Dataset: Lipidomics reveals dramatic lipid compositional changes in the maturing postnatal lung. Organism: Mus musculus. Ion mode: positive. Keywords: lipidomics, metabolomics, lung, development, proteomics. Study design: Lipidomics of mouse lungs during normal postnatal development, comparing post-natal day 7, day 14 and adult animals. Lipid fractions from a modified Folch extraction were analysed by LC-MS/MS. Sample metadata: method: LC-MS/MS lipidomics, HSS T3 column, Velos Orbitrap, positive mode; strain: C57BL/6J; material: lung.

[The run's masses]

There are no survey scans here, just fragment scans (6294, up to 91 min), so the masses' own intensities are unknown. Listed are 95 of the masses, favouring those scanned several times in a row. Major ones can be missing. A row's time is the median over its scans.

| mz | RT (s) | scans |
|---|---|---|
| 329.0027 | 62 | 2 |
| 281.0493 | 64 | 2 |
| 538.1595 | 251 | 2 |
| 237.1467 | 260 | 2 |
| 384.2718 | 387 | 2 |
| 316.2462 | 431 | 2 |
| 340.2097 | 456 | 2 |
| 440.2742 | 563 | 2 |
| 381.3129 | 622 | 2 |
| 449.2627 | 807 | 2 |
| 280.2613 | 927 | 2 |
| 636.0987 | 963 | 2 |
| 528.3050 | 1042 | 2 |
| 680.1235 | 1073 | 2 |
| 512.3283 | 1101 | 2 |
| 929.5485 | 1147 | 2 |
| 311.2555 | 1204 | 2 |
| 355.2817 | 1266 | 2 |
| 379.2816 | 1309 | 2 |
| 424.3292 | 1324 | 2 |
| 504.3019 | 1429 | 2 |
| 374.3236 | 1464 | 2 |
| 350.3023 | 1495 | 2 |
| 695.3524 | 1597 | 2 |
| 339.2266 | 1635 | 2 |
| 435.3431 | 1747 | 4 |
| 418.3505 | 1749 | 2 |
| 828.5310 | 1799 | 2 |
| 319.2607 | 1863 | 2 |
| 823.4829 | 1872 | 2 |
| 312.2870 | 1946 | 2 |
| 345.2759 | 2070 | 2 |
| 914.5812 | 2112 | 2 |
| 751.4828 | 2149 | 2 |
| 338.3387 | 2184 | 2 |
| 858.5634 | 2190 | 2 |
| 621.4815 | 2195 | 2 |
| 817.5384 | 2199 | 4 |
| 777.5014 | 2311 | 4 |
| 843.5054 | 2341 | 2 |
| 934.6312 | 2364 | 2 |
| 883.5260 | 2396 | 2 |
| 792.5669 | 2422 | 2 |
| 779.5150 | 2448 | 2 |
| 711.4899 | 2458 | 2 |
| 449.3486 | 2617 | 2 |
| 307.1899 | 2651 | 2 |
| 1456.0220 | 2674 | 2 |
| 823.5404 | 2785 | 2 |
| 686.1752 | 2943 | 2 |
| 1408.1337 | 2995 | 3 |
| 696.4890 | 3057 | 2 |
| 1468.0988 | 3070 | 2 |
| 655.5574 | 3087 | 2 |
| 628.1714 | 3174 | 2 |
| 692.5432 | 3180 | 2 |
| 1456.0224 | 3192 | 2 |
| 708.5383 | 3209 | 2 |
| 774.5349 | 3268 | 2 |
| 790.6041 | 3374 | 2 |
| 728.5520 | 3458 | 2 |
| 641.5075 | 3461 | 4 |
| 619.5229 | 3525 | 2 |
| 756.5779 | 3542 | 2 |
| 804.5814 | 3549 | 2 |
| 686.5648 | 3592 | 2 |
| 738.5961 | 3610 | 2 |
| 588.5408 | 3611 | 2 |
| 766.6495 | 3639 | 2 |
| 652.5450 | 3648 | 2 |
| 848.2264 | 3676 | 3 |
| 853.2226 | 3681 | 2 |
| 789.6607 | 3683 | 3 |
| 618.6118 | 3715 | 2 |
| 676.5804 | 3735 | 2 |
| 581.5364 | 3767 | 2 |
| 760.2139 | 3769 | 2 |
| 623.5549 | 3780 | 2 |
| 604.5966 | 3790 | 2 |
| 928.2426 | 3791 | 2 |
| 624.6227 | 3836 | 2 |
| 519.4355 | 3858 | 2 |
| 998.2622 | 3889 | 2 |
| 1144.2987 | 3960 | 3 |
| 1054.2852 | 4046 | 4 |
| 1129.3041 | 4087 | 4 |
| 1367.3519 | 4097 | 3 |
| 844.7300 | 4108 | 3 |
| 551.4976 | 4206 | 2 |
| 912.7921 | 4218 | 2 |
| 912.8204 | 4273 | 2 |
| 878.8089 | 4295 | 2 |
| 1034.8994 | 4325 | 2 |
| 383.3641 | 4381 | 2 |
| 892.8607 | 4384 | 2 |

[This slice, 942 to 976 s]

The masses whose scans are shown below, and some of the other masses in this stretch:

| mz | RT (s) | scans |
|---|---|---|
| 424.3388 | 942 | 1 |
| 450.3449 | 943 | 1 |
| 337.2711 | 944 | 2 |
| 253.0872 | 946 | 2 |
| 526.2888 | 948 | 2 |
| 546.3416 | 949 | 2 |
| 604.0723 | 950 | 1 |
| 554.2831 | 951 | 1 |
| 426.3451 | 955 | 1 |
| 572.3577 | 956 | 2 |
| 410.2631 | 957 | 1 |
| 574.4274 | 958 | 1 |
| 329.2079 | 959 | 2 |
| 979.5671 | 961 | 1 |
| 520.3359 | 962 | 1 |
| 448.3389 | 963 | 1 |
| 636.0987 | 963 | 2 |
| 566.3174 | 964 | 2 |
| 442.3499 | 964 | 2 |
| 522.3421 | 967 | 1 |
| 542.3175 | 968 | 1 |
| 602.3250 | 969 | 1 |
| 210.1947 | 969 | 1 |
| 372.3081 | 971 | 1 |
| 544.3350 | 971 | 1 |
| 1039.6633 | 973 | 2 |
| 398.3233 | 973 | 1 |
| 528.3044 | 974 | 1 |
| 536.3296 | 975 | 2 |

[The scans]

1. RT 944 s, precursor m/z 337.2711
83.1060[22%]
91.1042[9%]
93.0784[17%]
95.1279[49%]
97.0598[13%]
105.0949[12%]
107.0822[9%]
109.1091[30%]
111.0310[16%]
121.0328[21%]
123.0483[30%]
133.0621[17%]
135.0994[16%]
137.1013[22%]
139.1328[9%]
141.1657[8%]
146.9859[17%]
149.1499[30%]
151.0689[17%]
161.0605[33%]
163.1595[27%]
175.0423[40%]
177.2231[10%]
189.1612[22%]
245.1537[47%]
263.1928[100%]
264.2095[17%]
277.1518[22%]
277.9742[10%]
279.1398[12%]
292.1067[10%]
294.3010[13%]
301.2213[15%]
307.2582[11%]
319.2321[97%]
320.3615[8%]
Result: Composition C21H37O3+; not identified further. This scan alone may not settle the call. Much of the strong signal is not assigned to this ion.

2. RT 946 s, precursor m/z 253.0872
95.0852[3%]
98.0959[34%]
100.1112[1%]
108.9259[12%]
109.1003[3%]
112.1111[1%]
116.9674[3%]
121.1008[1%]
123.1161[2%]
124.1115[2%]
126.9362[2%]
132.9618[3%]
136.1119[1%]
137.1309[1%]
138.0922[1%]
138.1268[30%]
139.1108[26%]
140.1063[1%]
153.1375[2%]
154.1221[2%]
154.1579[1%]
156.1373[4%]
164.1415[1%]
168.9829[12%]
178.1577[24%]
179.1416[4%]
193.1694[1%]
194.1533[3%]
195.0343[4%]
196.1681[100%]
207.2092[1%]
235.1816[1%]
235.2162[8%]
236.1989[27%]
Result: Fragments with one fitting formula: 139.1108 C9H15O+.

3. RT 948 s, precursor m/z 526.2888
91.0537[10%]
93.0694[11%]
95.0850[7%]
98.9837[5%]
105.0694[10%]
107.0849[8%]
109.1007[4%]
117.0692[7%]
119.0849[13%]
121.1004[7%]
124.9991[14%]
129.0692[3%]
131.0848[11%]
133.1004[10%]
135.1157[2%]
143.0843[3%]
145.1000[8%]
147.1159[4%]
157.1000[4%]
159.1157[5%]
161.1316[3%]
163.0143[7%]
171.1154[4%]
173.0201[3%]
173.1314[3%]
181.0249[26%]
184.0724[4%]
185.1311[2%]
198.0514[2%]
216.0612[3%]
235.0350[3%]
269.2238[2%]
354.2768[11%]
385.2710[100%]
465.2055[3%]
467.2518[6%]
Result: Lipid: LPE 22:6 (C27H44NO7P, [M+H]+). Double-bond position and branching are not determined.
Fragment ions:
  91.0537 = C7H7+
  93.0694 = C7H9+
  95.0850 = C7H11+
  98.9837 = H4O4P+
  105.0694 = C8H9+
  107.0849 = C8H11+
  117.0692 = C9H9+
  119.0849 = C9H11+
  121.1004 = C9H13+
  131.0848 = C10H11+
  133.1004 = C10H13+
  145.1000 = C11H13+
  147.1159 = C11H15+
  159.1157 = C12H15+
  163.0143 = C5H8O4P+
  171.1154 = C13H15+
  181.0249 = C5H10O5P+
  354.2768 = C24H36NO+
  385.2710 = C25H37O3+
  467.2518 = C25H40O6P+

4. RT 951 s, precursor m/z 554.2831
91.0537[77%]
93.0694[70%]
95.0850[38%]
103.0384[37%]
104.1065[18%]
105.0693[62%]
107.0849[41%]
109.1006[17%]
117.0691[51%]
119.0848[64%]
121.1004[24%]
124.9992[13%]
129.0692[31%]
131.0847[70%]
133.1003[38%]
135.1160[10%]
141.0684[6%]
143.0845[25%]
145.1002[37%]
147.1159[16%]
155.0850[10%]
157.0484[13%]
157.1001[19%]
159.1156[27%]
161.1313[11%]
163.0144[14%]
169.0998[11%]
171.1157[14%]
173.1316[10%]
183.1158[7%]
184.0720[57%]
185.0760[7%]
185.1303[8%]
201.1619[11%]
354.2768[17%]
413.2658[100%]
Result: Precursor loses C2H8NO4P to 413.2658. Fragments with one fitting formula: 173.1316 C13H17+, 171.1157 C13H15+, 169.0998 C13H13+, 161.1313 C12H17+, 159.1156 C12H15+, 157.1001 C12H13+, 155.0850 C12H11+, 147.1159 C11H15+, 145.1002 C11H13+, 143.0845 C11H11+, 141.0684 C11H9+, 135.1160 C10H15+, 133.1003 C10H13+, 131.0847 C10H11+, 129.0692 C10H9+, 121.1004 C9H13+, 119.0848 C9H11+, 117.0691 C9H9+, 109.1006 C8H13+, 107.0849 C8H11+, 105.0693 C8H9+, 104.1065 C5H14NO+, 103.0384 C4H7O3+, 95.0850 C7H11+, 93.0694 C7H9+, 91.0537 C7H7+. Possible markers: 104.1065 (choline), 91.0537 (benzyl or tropylium). Formula candidates: C28H45NO8P+, score 0.44.

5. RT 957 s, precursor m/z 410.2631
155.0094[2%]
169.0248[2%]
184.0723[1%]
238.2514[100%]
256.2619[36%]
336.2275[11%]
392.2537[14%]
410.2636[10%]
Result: [M+H]+ of LPE O-14:1, C19H40NO6P. (p = 0.92).
Fragment ions:
  238.2514 = C16H32N+
  256.2619 = C16H34NO+
  336.2275 = C16H35NO4P+
  392.2537 = C19H39NO5P+
  410.2636 = precursor

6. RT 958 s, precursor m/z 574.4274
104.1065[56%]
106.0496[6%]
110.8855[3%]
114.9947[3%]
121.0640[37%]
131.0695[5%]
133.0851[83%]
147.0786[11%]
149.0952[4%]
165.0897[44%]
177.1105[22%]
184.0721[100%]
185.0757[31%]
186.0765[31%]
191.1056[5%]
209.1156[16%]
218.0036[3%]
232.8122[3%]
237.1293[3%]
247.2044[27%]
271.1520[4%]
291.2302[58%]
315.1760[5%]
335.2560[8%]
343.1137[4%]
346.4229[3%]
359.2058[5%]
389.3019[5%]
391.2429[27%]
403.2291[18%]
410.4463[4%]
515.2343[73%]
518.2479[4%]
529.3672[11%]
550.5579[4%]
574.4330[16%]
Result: Fragments with one fitting formula: 133.0851 C6H13O3+, 131.0695 C6H11O3+, 121.0640 C8H9O+, 106.0496 C3H8NO3+, 104.1065 C5H14NO+. Possible markers: 133.0851 (polyethylene glycol unit), 104.1065 (choline).

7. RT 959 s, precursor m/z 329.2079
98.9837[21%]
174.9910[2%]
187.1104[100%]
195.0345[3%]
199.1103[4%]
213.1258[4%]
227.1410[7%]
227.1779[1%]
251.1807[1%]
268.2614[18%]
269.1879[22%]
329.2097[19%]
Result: Ion C21H29O3+, likely [M+H]+ of C21H28O3; structure open. (p = 0.96). Class: Prenol lipids.
Fragment ions:
  187.1104 = C13H15O+
  213.1258 = C15H17O+
  227.1410 = C16H19O+
  269.1879 = C19H25O+
  329.2097 = precursor
Chance of each structure for C21H28O3 [M+H]+:
  methyl 7-oxodehydroabietate, COC(=O)C1(C)CCCC2(C)c3ccc(C(C)C)cc3C(=O)CC12, p=0.49
  COC(=O)C1(C)CCCC2(C)c3cc(O)c(C(C)C)cc3C=CC12, p=0.14
  C=C(C)c1cc(O)cc2c1CCC1C(C)(C(=O)OC)CCCC21C, p=0.06
  other, p=0.31

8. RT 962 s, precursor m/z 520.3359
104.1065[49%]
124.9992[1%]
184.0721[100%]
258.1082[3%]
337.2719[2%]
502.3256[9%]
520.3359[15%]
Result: [M+H]+ of LPC 18:2, C26H50NO7P (rule-based lipid annotation). The chain is known only by its carbons and double bonds.
Fragment ions:
  104.1065 = C5H14NO+
  184.0721 = C5H15NO4P+
  502.3256 = C26H49NO6P+
  520.3359 = precursor

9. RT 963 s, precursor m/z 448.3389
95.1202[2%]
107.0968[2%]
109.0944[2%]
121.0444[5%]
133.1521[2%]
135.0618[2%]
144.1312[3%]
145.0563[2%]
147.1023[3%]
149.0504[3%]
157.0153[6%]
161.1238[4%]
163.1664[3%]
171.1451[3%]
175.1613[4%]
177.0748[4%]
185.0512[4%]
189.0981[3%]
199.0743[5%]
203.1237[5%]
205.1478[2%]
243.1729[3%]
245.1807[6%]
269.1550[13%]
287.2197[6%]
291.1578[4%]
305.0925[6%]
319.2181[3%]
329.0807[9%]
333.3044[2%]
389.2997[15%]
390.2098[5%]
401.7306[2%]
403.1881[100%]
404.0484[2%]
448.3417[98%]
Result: Tentative composition C27H46NO4+. This scan alone may not settle the call. Much of the strong signal is not assigned to this ion.

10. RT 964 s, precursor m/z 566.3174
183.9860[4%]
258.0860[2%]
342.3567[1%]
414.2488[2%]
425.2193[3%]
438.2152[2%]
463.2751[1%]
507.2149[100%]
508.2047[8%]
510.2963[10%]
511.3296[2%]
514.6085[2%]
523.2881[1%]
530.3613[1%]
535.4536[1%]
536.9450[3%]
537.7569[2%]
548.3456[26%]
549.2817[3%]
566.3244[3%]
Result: Composition C28H50NNaO7P+; not identified further. This scan alone may not settle the call. Much of the strong signal is not assigned to this ion.

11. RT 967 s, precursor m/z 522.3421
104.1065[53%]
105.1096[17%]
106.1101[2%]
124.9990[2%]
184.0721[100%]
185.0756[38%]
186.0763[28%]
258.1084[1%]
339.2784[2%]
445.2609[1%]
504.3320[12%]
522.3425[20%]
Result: Precursor loses H2O to 504.3320. Fragments with one fitting formula: 104.1065 C5H14NO+. Possible markers: 104.1065 (choline).

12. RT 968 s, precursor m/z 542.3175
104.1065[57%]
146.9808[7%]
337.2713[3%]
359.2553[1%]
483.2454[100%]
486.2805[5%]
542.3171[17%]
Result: Ion C26H50NNaO7P+, likely [M+Na]+ of C26H50NO7P; structure open. (p = 0.98). Class: Glycerophospholipids.
Fragment ions:
  104.1065 = C5H14NO+
  146.9808 = C2H5NaO4P+
  483.2454 = C23H41NaO7P+
  542.3171 = precursor

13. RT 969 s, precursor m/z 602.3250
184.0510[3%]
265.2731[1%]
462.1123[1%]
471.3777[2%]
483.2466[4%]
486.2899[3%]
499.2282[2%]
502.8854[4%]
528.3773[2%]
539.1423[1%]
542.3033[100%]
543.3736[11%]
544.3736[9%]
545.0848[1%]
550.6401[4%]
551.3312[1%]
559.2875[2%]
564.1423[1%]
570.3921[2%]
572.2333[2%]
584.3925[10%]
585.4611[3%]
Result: Formula candidates: C26H53NO12P+, score 0.10.

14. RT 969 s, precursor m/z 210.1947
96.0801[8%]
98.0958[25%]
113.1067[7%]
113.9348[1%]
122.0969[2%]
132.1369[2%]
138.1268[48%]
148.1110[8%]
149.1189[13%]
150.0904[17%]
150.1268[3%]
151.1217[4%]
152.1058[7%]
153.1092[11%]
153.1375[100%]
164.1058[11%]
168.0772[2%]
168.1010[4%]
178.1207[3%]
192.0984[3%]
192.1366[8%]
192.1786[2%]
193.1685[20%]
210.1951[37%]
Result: Ion C12H24N3+, likely [M+H]+ of C12H23N3; structure open. (p = 0.84).
Fragment ions:
  96.0801 = C6H10N+
  98.0958 = C6H12N+
  113.1067 = C6H13N2+
  138.1268 = C9H16N+
  149.1189 = C10H15N+•
  153.1375 = C9H17N2+
  193.1685 = C12H21N2+
  210.1951 = precursor

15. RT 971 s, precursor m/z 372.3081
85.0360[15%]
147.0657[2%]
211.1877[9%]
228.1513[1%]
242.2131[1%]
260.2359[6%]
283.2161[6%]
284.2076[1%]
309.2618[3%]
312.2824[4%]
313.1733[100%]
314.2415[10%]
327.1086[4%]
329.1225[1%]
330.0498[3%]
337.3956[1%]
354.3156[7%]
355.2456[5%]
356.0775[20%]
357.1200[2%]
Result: Tentative composition C21H42NO4+. Much of the strong signal is not assigned to this ion.

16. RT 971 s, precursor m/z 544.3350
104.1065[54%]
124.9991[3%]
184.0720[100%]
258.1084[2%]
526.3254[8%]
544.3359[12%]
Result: Level 3: LPC 20:4 | C28H50NO7P | [M+H]+. The chain is known only by its carbons and double bonds.
Fragment ions:
  104.1065 = C5H14NO+
  184.0720 = C5H15NO4P+
  526.3254 = C28H49NO6P+
  544.3359 = precursor

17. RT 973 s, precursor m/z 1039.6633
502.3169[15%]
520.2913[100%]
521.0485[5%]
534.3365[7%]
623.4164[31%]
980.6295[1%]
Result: Tentative composition C52H101N2O14P2+. This scan alone may not settle the call. Much of the strong signal is not assigned to this ion.

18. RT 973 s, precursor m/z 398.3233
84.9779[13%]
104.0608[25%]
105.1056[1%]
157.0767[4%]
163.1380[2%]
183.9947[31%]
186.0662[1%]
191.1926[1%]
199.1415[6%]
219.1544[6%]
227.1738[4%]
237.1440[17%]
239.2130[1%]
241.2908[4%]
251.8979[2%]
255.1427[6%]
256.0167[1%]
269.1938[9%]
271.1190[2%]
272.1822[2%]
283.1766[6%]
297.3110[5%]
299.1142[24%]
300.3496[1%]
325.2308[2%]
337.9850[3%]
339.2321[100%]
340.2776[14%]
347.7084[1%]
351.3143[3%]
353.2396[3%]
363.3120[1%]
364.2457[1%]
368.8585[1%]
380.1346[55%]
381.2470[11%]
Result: Composition C23H44NO4+; not identified further. This scan alone may not settle the call. Much of the strong signal is not assigned to this ion.

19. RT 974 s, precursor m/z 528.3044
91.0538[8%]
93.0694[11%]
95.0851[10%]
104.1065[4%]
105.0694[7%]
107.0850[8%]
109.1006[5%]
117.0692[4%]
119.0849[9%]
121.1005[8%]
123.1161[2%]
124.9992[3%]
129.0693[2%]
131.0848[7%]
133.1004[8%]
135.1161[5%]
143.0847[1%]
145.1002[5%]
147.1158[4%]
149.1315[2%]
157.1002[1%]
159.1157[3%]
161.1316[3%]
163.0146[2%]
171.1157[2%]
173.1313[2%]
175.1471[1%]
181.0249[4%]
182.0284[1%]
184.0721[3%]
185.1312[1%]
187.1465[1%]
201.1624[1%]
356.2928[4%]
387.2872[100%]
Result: LPE 22:5, C27H46NO7P, [M+H]+; lysophosphatidylethanolamine by its class-specific fragments.
Fragment ions:
  91.0538 = C7H7+
  93.0694 = C7H9+
  95.0851 = C7H11+
  105.0694 = C8H9+
  107.0850 = C8H11+
  109.1006 = C8H13+
  117.0692 = C9H9+
  119.0849 = C9H11+
  121.1005 = C9H13+
  131.0848 = C10H11+
  133.1004 = C10H13+
  135.1161 = C10H15+
  145.1002 = C11H13+
  147.1158 = C11H15+
  356.2928 = C24H38NO+
  387.2872 = C25H39O3+

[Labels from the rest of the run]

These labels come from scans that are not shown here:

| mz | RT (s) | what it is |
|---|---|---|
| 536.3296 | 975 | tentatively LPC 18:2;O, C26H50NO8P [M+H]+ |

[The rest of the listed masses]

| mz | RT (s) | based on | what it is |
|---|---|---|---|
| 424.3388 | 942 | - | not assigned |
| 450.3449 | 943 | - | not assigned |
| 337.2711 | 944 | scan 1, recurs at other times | probably C21H37O3+ (the spectrum may be mixed) (perhaps background, or a peak's tail) |
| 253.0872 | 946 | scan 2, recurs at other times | not assigned (perhaps background, or a peak's tail) |
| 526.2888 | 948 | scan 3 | LPE 22:6, C27H44NO7P [M+H]+ |
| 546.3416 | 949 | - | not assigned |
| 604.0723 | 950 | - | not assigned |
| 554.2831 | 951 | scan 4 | not assigned |
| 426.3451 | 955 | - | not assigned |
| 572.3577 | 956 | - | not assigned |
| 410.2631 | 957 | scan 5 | LPE O-14:1, C19H40NO6P [M+H]+ |
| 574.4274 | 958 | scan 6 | not assigned |
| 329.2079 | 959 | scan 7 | probably C21H28O3 [M+H]+ |
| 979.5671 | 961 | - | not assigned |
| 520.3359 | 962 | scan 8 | LPC 18:2, C26H50NO7P [M+H]+ |
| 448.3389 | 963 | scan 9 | tentatively C27H46NO4+ (the spectrum may be mixed) |
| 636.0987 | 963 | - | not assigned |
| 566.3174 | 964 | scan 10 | probably C28H50NNaO7P+ (the spectrum may be mixed) |
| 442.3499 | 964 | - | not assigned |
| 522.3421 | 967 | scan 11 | not assigned |
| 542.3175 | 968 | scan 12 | probably C26H50NO7P [M+Na]+ |
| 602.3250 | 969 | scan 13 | not assigned |
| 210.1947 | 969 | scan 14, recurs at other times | probably C12H23N3 [M+H]+ (perhaps background, or a peak's tail) |
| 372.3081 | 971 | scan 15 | tentatively C21H42NO4+ (the spectrum may be mixed) |
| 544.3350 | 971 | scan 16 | LPC 20:4, C28H50NO7P [M+H]+ |
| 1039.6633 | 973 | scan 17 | tentatively C52H101N2O14P2+ (the spectrum may be mixed) |
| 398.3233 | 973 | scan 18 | probably C23H44NO4+ (the spectrum may be mixed) |
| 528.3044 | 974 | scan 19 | LPE 22:5, C27H46NO7P [M+H]+ |